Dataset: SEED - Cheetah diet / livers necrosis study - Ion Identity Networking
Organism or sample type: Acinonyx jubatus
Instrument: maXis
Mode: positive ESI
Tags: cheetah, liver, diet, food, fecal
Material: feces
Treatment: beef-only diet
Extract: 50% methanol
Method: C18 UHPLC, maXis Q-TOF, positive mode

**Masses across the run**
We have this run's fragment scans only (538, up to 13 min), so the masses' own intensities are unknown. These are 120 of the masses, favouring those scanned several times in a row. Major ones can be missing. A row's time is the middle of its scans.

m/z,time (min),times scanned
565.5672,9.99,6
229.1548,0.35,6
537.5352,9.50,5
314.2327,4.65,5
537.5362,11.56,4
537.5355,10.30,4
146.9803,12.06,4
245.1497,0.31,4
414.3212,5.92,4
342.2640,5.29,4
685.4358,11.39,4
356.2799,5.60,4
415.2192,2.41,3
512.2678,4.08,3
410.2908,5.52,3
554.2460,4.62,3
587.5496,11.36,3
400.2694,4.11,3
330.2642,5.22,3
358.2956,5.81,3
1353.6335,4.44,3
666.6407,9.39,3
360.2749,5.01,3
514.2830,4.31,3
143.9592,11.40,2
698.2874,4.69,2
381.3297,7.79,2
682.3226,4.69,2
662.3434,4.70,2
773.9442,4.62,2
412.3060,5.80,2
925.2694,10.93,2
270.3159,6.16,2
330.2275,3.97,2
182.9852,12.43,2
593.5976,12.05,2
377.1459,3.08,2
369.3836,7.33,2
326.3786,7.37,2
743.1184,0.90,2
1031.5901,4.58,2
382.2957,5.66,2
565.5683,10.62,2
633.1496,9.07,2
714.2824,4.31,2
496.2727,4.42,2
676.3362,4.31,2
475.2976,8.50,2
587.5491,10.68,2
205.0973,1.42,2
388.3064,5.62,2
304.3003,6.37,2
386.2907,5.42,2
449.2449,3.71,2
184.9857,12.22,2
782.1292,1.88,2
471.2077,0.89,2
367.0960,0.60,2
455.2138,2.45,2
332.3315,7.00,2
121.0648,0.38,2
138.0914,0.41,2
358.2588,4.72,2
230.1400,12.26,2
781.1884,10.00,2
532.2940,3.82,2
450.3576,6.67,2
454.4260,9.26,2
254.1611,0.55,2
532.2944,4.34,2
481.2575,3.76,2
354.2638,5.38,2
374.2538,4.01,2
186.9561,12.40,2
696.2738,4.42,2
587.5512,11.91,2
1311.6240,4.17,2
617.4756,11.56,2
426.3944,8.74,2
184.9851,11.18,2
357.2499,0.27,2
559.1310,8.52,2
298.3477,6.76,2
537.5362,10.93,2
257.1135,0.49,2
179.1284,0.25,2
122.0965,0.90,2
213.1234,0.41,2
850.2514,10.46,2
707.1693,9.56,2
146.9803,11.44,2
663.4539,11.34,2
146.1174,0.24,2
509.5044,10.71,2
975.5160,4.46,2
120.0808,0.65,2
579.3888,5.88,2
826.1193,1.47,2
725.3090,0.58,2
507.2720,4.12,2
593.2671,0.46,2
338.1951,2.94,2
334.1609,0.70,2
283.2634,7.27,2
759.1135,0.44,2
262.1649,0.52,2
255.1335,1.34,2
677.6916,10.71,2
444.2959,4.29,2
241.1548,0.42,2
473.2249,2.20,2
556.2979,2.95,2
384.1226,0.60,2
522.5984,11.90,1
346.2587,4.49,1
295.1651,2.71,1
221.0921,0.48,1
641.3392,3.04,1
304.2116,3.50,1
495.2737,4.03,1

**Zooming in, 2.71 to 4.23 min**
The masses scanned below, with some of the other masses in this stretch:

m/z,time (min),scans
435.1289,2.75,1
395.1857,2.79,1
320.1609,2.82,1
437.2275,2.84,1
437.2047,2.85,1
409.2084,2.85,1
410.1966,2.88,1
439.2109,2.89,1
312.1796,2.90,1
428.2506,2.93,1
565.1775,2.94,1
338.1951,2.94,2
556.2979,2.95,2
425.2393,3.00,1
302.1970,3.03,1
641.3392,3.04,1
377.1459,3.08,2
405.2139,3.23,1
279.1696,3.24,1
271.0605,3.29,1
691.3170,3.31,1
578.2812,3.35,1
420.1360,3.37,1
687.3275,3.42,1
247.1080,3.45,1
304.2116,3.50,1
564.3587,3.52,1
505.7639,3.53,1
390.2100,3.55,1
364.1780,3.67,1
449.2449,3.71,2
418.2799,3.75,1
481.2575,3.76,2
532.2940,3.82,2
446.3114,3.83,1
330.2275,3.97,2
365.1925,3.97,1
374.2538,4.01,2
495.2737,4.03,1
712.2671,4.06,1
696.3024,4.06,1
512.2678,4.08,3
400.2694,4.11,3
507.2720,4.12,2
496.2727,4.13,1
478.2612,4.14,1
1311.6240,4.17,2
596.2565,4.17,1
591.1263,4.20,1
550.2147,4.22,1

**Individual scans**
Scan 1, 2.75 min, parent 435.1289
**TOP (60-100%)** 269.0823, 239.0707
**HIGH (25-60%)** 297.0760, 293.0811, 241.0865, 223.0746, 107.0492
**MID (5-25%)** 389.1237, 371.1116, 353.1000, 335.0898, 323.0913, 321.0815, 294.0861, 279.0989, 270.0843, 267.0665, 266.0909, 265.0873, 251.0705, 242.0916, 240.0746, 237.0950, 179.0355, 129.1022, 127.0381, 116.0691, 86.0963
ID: Likely formula C21H22O10 ([M+H]+, ion C21H23O10+). Estimated probability 0.97.
Annotated peaks: 389.1237 C20H21O8+; 371.1116 C20H19O7+; 323.0913 C19H15O5+; 321.0815 C12H17O10+; 297.0760 C17H13O5+; 293.0811 C18H13O4+; 251.0705 C16H11O3+; 241.0865 C15H13O3+; 239.0707 C15H11O3+; 223.0746 C15H11O2+; 127.0381 C6H7O3+; 107.0492 C7H7O+
Ranked candidates for C21H22O10 [M+H]+: O=C1c2ccc(O)c(C3OC(CO)C(O)C(O)C3O)c2OC1(O)Cc1ccc(O)cc1 0.24; none of these 0.76

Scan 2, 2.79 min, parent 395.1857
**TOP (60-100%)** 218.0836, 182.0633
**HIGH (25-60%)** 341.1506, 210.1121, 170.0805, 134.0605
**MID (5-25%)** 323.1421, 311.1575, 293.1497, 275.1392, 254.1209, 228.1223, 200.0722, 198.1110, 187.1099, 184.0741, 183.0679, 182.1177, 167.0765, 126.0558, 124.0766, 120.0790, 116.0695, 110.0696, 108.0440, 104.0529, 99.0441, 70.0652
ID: By mass alone: 99.0441 C5H7O2+, 70.0652 C4H8N+. No confident formula. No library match.

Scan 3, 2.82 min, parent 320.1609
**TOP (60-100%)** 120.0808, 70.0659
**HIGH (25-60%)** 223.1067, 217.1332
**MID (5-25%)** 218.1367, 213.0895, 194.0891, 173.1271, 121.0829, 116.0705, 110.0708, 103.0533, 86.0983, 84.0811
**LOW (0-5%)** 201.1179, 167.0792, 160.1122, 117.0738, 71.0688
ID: Likely Pro-Phe-Gly, O=C(O)CNC(=O)C(Cc1ccccc1)NC(=O)C1CCCN1 or a close isomer (C16H21N3O4, [M+H]+). Estimated probability 0.72. Class: Polypeptides.
Annotated peaks: 217.1332 C13H17N2O+; 160.1122 C11H14N+; 120.0808 C8H10N+; 116.0705 C5H10NO2+; 110.0708 C5H8N3+; 84.0811 C5H10N+; 70.0659 C4H8N+

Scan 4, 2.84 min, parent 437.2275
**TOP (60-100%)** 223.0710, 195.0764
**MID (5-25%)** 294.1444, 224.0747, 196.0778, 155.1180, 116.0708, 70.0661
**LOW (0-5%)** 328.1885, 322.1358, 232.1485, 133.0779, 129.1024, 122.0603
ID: By mass alone: 155.1180 C8H15N2O+, 116.0708 C5H10NO2+. No confident formula. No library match.

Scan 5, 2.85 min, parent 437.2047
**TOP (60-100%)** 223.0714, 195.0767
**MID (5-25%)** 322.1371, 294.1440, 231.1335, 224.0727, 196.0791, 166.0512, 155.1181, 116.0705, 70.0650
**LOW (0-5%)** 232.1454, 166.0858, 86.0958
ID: Tentative composition C20H29N4O7+. Estimated probability 0.58.
Annotated peaks: 294.1440 C14H20N3O4+; 232.1454 C13H18N3O+; 231.1335 C10H19N2O4+; 223.0714 C10H11N2O4+; 195.0767 C9H11N2O3+; 166.0858 C9H12NO2+; 155.1181 C8H15N2O+; 116.0705 C5H10NO2+; 86.0958 C5H12N+; 70.0650 C4H8N+

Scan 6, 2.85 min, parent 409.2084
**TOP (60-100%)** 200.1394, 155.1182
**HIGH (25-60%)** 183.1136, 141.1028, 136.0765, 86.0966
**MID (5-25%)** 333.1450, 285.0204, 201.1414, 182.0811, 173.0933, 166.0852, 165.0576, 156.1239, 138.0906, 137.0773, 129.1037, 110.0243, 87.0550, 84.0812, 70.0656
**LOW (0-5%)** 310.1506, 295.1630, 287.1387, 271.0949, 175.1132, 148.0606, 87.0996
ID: Tentatively Asn-Leu-Tyr, CC(C)CC(NC(=O)C(N)CC(N)=O)C(=O)NC(Cc1ccc(O)cc1)C(=O)O or a related isomer (C19H28N4O6, [M+H]+). Estimated probability 0.52. Class: Polypeptides.
Annotated peaks: 333.1450 C17H21N2O5+; 287.1387 C16H19N2O3+; 200.1394 C9H18N3O2+; 183.1136 C9H15N2O2+; 182.0811 C9H12NO3+; 165.0576 C12H7N+•; 155.1182 C8H15N2O+; 148.0606 C5H10NO4+; 141.1028 C7H13N2O+; 138.0906 C8H12NO+; 136.0765 C8H10NO+; 110.0243 C5H4NO2+; 87.0550 C3H7N2O+; 86.0966 C5H12N+; 84.0812 C5H10N+; 70.0656 C4H8N+
Ranked candidates for C19H28N4O6 [M+H]+: Asn-Leu-Tyr, CC(C)CC(NC(=O)C(N)CC(N)=O)C(=O)NC(Cc1ccc(O)cc1)C(=O)O 0.42; Asn-Ile-Tyr, CCC(C)C(NC(=O)C(N)CC(N)=O)C(=O)NC(Cc1ccc(O)cc1)C(=O)O 0.10; none of these 0.48

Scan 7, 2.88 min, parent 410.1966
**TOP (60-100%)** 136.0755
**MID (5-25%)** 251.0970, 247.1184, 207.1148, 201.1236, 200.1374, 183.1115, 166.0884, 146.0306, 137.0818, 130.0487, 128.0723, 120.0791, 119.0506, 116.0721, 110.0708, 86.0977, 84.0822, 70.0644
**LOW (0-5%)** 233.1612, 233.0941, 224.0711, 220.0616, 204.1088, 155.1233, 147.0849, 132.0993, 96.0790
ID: Tentative composition C24H28NO5+. Estimated probability 0.66.
Annotated peaks: 224.0711 C14H10NO2+; 136.0755 C8H10NO+; 70.0644 C4H8N+

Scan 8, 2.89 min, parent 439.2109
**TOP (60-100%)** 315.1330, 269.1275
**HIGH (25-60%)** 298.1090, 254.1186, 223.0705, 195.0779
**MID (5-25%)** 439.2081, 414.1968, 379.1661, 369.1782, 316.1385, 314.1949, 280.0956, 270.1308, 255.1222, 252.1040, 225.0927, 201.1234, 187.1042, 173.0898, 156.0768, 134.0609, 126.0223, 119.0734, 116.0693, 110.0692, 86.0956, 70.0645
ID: By mass alone: 156.0768 C6H10N3O2+, 70.0645 C4H8N+. No confident formula. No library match.

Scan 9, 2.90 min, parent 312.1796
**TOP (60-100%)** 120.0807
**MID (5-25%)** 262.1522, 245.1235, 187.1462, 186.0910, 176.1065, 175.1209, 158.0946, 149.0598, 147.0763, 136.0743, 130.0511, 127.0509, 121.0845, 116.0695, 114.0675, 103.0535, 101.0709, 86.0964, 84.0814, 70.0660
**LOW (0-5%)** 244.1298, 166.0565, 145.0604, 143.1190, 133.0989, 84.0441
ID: By mass alone: 147.0763 C5H11N2O3+, 120.0807 C8H10N+, 101.0709 C4H9N2O+, 86.0964 C5H12N+, 84.0814 C5H10N+. Ranked ion formulas (unconfirmed): C16H26NO5+, score 0.10. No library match.

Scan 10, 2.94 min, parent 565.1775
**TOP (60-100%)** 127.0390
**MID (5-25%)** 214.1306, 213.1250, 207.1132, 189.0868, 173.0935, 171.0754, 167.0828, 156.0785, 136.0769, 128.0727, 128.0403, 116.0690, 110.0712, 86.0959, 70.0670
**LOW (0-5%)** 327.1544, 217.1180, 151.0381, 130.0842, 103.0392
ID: By mass alone: 127.0390 C6H7O3+, 110.0712 C5H8N3+, 86.0959 C5H12N+. No confident formula. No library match.

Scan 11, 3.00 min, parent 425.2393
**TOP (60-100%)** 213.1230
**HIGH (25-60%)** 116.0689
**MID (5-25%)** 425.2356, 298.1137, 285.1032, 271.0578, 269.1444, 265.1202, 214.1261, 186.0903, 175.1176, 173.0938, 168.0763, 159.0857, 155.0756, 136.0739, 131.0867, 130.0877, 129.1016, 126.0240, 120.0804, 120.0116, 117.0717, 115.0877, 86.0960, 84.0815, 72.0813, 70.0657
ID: Tentative composition C20H33N4O6+. Estimated probability 0.61.
Annotated peaks: 425.2356 precursor; 213.1230 C10H17N2O3+; 168.0763 C7H10N3O2+; 129.1016 C6H13N2O+; 120.0804 C8H10N+; 86.0960 C5H12N+; 84.0815 C5H10N+; 72.0813 C4H10N+; 70.0657 C4H8N+

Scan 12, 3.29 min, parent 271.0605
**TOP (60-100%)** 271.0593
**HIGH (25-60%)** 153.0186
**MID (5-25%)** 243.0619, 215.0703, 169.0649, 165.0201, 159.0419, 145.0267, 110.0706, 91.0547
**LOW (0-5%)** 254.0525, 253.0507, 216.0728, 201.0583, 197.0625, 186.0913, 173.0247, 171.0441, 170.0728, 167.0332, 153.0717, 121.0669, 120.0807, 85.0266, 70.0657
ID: Precursor loses H2O to 253.0507. By mass alone: 120.0807 C8H10N+, 91.0547 C7H7+, 70.0657 C4H8N+. No confident formula. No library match.

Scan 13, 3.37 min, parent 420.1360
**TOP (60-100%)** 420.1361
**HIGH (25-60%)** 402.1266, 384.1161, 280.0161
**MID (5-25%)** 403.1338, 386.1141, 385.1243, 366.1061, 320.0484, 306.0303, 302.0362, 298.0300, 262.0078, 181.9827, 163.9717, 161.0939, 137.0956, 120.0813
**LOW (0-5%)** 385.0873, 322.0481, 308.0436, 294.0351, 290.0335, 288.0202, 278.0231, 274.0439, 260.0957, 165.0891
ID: Precursor loses H2O to 402.1266, 2 H2O to 384.1161. Ranked ion formulas (unconfirmed): C20H20F2N3O5+, score 0.71. The first would be C20H19F2N3O5 as [M+H]+. If C20H20F2N3O5+: assigned product ions: 402.1266 C20H18F2N3O4+, 386.1141 C19H17FN3O5+, 384.1161 C20H16F2N3O3+, 366.1061 C20H14F2N3O2+, 320.0484 C14H8F2N3O4+, 302.0362 C14H6F2N3O3+, 280.0161 C11H4F2N3O4+, 137.0956 C9H13O+. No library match.

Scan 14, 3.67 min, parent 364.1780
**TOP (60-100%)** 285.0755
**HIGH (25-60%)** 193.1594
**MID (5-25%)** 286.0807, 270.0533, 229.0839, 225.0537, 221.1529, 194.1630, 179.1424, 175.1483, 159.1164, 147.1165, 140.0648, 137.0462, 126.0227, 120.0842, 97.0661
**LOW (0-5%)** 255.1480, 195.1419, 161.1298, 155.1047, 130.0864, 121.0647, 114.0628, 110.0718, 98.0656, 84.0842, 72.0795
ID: By mass alone: 159.1164 C12H15+, 147.1165 C11H15+, 137.0462 C5H5N4O+. No confident formula. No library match.

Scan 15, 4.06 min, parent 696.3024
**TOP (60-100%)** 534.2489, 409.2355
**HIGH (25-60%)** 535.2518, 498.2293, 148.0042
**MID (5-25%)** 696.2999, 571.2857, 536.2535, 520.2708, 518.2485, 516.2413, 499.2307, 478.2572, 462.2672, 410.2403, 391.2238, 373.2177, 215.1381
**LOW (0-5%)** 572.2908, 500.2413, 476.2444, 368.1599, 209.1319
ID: Tentative composition C32H51NNaO12S+. Estimated probability 0.69.
Annotated peaks: 696.2999 precursor; 571.2857 C30H44NaO9+; 534.2489 C26H41NNaO7S+; 520.2708 C26H43NNaO6S+; 409.2355 C24H34NaO4+; 391.2238 C24H32NaO3+; 209.1319 C16H17+; 148.0042 C2H7NNaO3S+
Ranked candidates for C32H51NO12S [M+Na]+: CC(CCC(=O)NCCS(=O)(=O)O)C1CCC2C3C(O)CC4=CC(=O)CCC4(C)C3CC(OC3OC(CO)C(O)C(O)C3O)C12C (in silico) 0.12; CC(CCC(=O)NCCS(=O)(=O)O)C1CCC2C3C(OC4OC(CO)C(O)C(O)C4O)CC4=CC(=O)CCC4(C)C3CC(O)C12C (in silico) 0.03; none of these 0.85

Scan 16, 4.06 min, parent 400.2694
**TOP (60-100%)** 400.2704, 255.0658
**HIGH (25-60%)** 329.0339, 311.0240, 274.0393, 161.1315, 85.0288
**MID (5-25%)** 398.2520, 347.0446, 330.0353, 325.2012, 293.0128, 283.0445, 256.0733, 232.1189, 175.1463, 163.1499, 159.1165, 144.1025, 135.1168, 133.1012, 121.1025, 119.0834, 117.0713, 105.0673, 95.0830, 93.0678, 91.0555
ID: Ion formula C21H38NO6+; adduct and structure open. A better scan would help confirm this. Much of the strong signal is not assigned to this ion.

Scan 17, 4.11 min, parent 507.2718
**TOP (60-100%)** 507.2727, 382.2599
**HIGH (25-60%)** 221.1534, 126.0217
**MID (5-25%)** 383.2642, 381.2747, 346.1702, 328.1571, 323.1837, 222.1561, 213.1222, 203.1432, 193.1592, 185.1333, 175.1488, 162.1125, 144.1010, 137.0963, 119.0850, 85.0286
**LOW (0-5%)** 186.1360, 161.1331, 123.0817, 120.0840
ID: Tentative composition C23H43N2O8S+. Estimated probability 0.54.
Annotated peaks: 507.2727 precursor; 382.2599 C21H36NO5+; 381.2747 C21H37N2O4+; 328.1571 C16H26NO4S+; 221.1534 C14H21O2+; 203.1432 C14H19O+; 193.1592 C13H21O+; 185.1333 C14H17+; 175.1488 C13H19+; 162.1125 C7H16NO3+; 161.1331 C12H17+; 137.0963 C9H13O+; 126.0217 C2H8NO3S+; 120.0840 C5H14NS+; 119.0850 C9H11+; 85.0286 C4H5O2+
Ranked candidates for C23H42N2O8S [M+H]+: C[N+](C)(C)CC(CC(=O)[O-])OC(=O)CCCCCCCC=CCCCC(=O)NCCS(=O)(=O)O (in silico) 0.19; none of these 0.81

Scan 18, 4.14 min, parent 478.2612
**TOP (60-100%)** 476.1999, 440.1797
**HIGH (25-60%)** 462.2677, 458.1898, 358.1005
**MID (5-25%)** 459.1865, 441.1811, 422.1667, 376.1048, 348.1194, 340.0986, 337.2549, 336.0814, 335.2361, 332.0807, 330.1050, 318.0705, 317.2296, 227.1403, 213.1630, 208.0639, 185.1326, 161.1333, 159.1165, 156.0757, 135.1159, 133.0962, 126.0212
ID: Tentative composition C26H40NO5S+. A better scan would help confirm this. Much of the strong signal is not assigned to this ion.

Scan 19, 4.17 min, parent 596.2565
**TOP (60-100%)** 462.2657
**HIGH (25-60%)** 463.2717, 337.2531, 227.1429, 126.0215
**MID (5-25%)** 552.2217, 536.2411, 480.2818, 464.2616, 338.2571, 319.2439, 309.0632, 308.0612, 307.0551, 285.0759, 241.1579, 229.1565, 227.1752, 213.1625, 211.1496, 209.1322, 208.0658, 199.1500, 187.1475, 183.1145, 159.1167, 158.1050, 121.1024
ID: Tentatively 3-Sulfocholyltaurine, CC(CCC(=O)NCCS(=O)(=O)O)C1CCC2C3C(O)CC4CC(OS(=O)(=O)O)CCC4(C)C3CC(O)C12C or a related isomer (C26H45NO10S2, [M+H]+). Estimated probability 0.52. Class: Steroids and steroid derivatives.
Annotated peaks: 337.2531 C24H33O+; 241.1579 C17H21O+; 227.1429 C16H19O+; 209.1322 C16H17+; 187.1475 C14H19+; 159.1167 C12H15+; 126.0215 C2H8NO3S+
Ranked candidates for C26H45NO10S2 [M+H]+: 3-Sulfocholyltaurine, CC(CCC(=O)NCCS(=O)(=O)O)C1CCC2C3C(O)CC4CC(OS(=O)(=O)O)CCC4(C)C3CC(O)C12C 0.40; CC(CCC(=O)NCCS(=O)(=O)O)C1CCC2C3C(OS(=O)(=O)O)CC4CC(O)CCC4(C)C3CC(O)C12C 0.13; CC(CCC(=O)NCCS(=O)(=O)O)C1CCC2C3C(OS(=O)(=O)O)C(O)C4CC(O)CCC4(C)C3CCC12C 0.06; none of these 0.41

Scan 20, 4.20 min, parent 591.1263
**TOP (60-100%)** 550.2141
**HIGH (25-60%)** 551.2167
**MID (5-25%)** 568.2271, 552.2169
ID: Tentative composition C32H24NaO10+. Much of the strong signal is not assigned to this ion.

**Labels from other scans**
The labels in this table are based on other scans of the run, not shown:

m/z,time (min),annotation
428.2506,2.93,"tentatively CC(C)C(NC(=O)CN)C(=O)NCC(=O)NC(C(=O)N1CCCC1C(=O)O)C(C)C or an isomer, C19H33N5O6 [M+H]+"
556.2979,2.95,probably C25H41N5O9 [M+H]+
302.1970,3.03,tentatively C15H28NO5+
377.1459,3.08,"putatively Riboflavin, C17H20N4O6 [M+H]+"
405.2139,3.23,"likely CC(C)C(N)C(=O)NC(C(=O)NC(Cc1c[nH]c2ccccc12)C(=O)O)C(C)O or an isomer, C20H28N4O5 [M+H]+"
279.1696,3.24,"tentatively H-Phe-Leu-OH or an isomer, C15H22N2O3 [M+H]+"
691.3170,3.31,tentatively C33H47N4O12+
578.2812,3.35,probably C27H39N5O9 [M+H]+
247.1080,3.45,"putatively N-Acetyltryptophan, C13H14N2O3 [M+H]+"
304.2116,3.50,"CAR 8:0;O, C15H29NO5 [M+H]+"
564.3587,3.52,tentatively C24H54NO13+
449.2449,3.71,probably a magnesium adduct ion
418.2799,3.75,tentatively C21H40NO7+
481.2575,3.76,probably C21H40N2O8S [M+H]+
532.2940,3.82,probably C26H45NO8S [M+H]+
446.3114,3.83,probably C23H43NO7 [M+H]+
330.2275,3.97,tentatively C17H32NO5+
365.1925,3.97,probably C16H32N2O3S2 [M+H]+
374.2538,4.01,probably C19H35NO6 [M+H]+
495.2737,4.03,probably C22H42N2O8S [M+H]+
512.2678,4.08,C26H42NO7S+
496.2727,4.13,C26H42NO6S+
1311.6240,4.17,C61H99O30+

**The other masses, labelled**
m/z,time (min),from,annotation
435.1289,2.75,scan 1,probably C21H22O10 [M+H]+
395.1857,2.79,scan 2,unknown
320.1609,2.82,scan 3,"likely Pro-Phe-Gly or an isomer, C16H21N3O4 [M+H]+"
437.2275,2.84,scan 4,unknown
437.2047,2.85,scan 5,tentatively C20H29N4O7+
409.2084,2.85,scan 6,"tentatively Asn-Leu-Tyr or an isomer, C19H28N4O6 [M+H]+"
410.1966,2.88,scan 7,tentatively C24H28NO5+
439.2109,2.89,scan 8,unknown
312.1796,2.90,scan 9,unknown
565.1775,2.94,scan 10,unknown
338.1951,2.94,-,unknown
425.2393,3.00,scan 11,tentatively C20H33N4O6+
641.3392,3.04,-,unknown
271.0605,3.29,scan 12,unknown
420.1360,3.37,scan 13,unknown
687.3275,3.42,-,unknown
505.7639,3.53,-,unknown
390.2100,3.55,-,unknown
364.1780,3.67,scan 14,unknown
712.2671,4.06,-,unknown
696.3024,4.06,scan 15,tentatively C32H51NNaO12S+
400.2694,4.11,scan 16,probably C21H38NO6+ (the spectrum may be mixed)
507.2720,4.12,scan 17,tentatively C23H43N2O8S+
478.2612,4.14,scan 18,tentatively C26H40NO5S+ (the spectrum may be mixed)
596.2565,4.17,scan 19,"tentatively 3-Sulfocholyltaurine or an isomer, C26H45NO10S2 [M+H]+"
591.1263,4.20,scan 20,tentatively C32H24NaO10+ (the spectrum may be mixed)
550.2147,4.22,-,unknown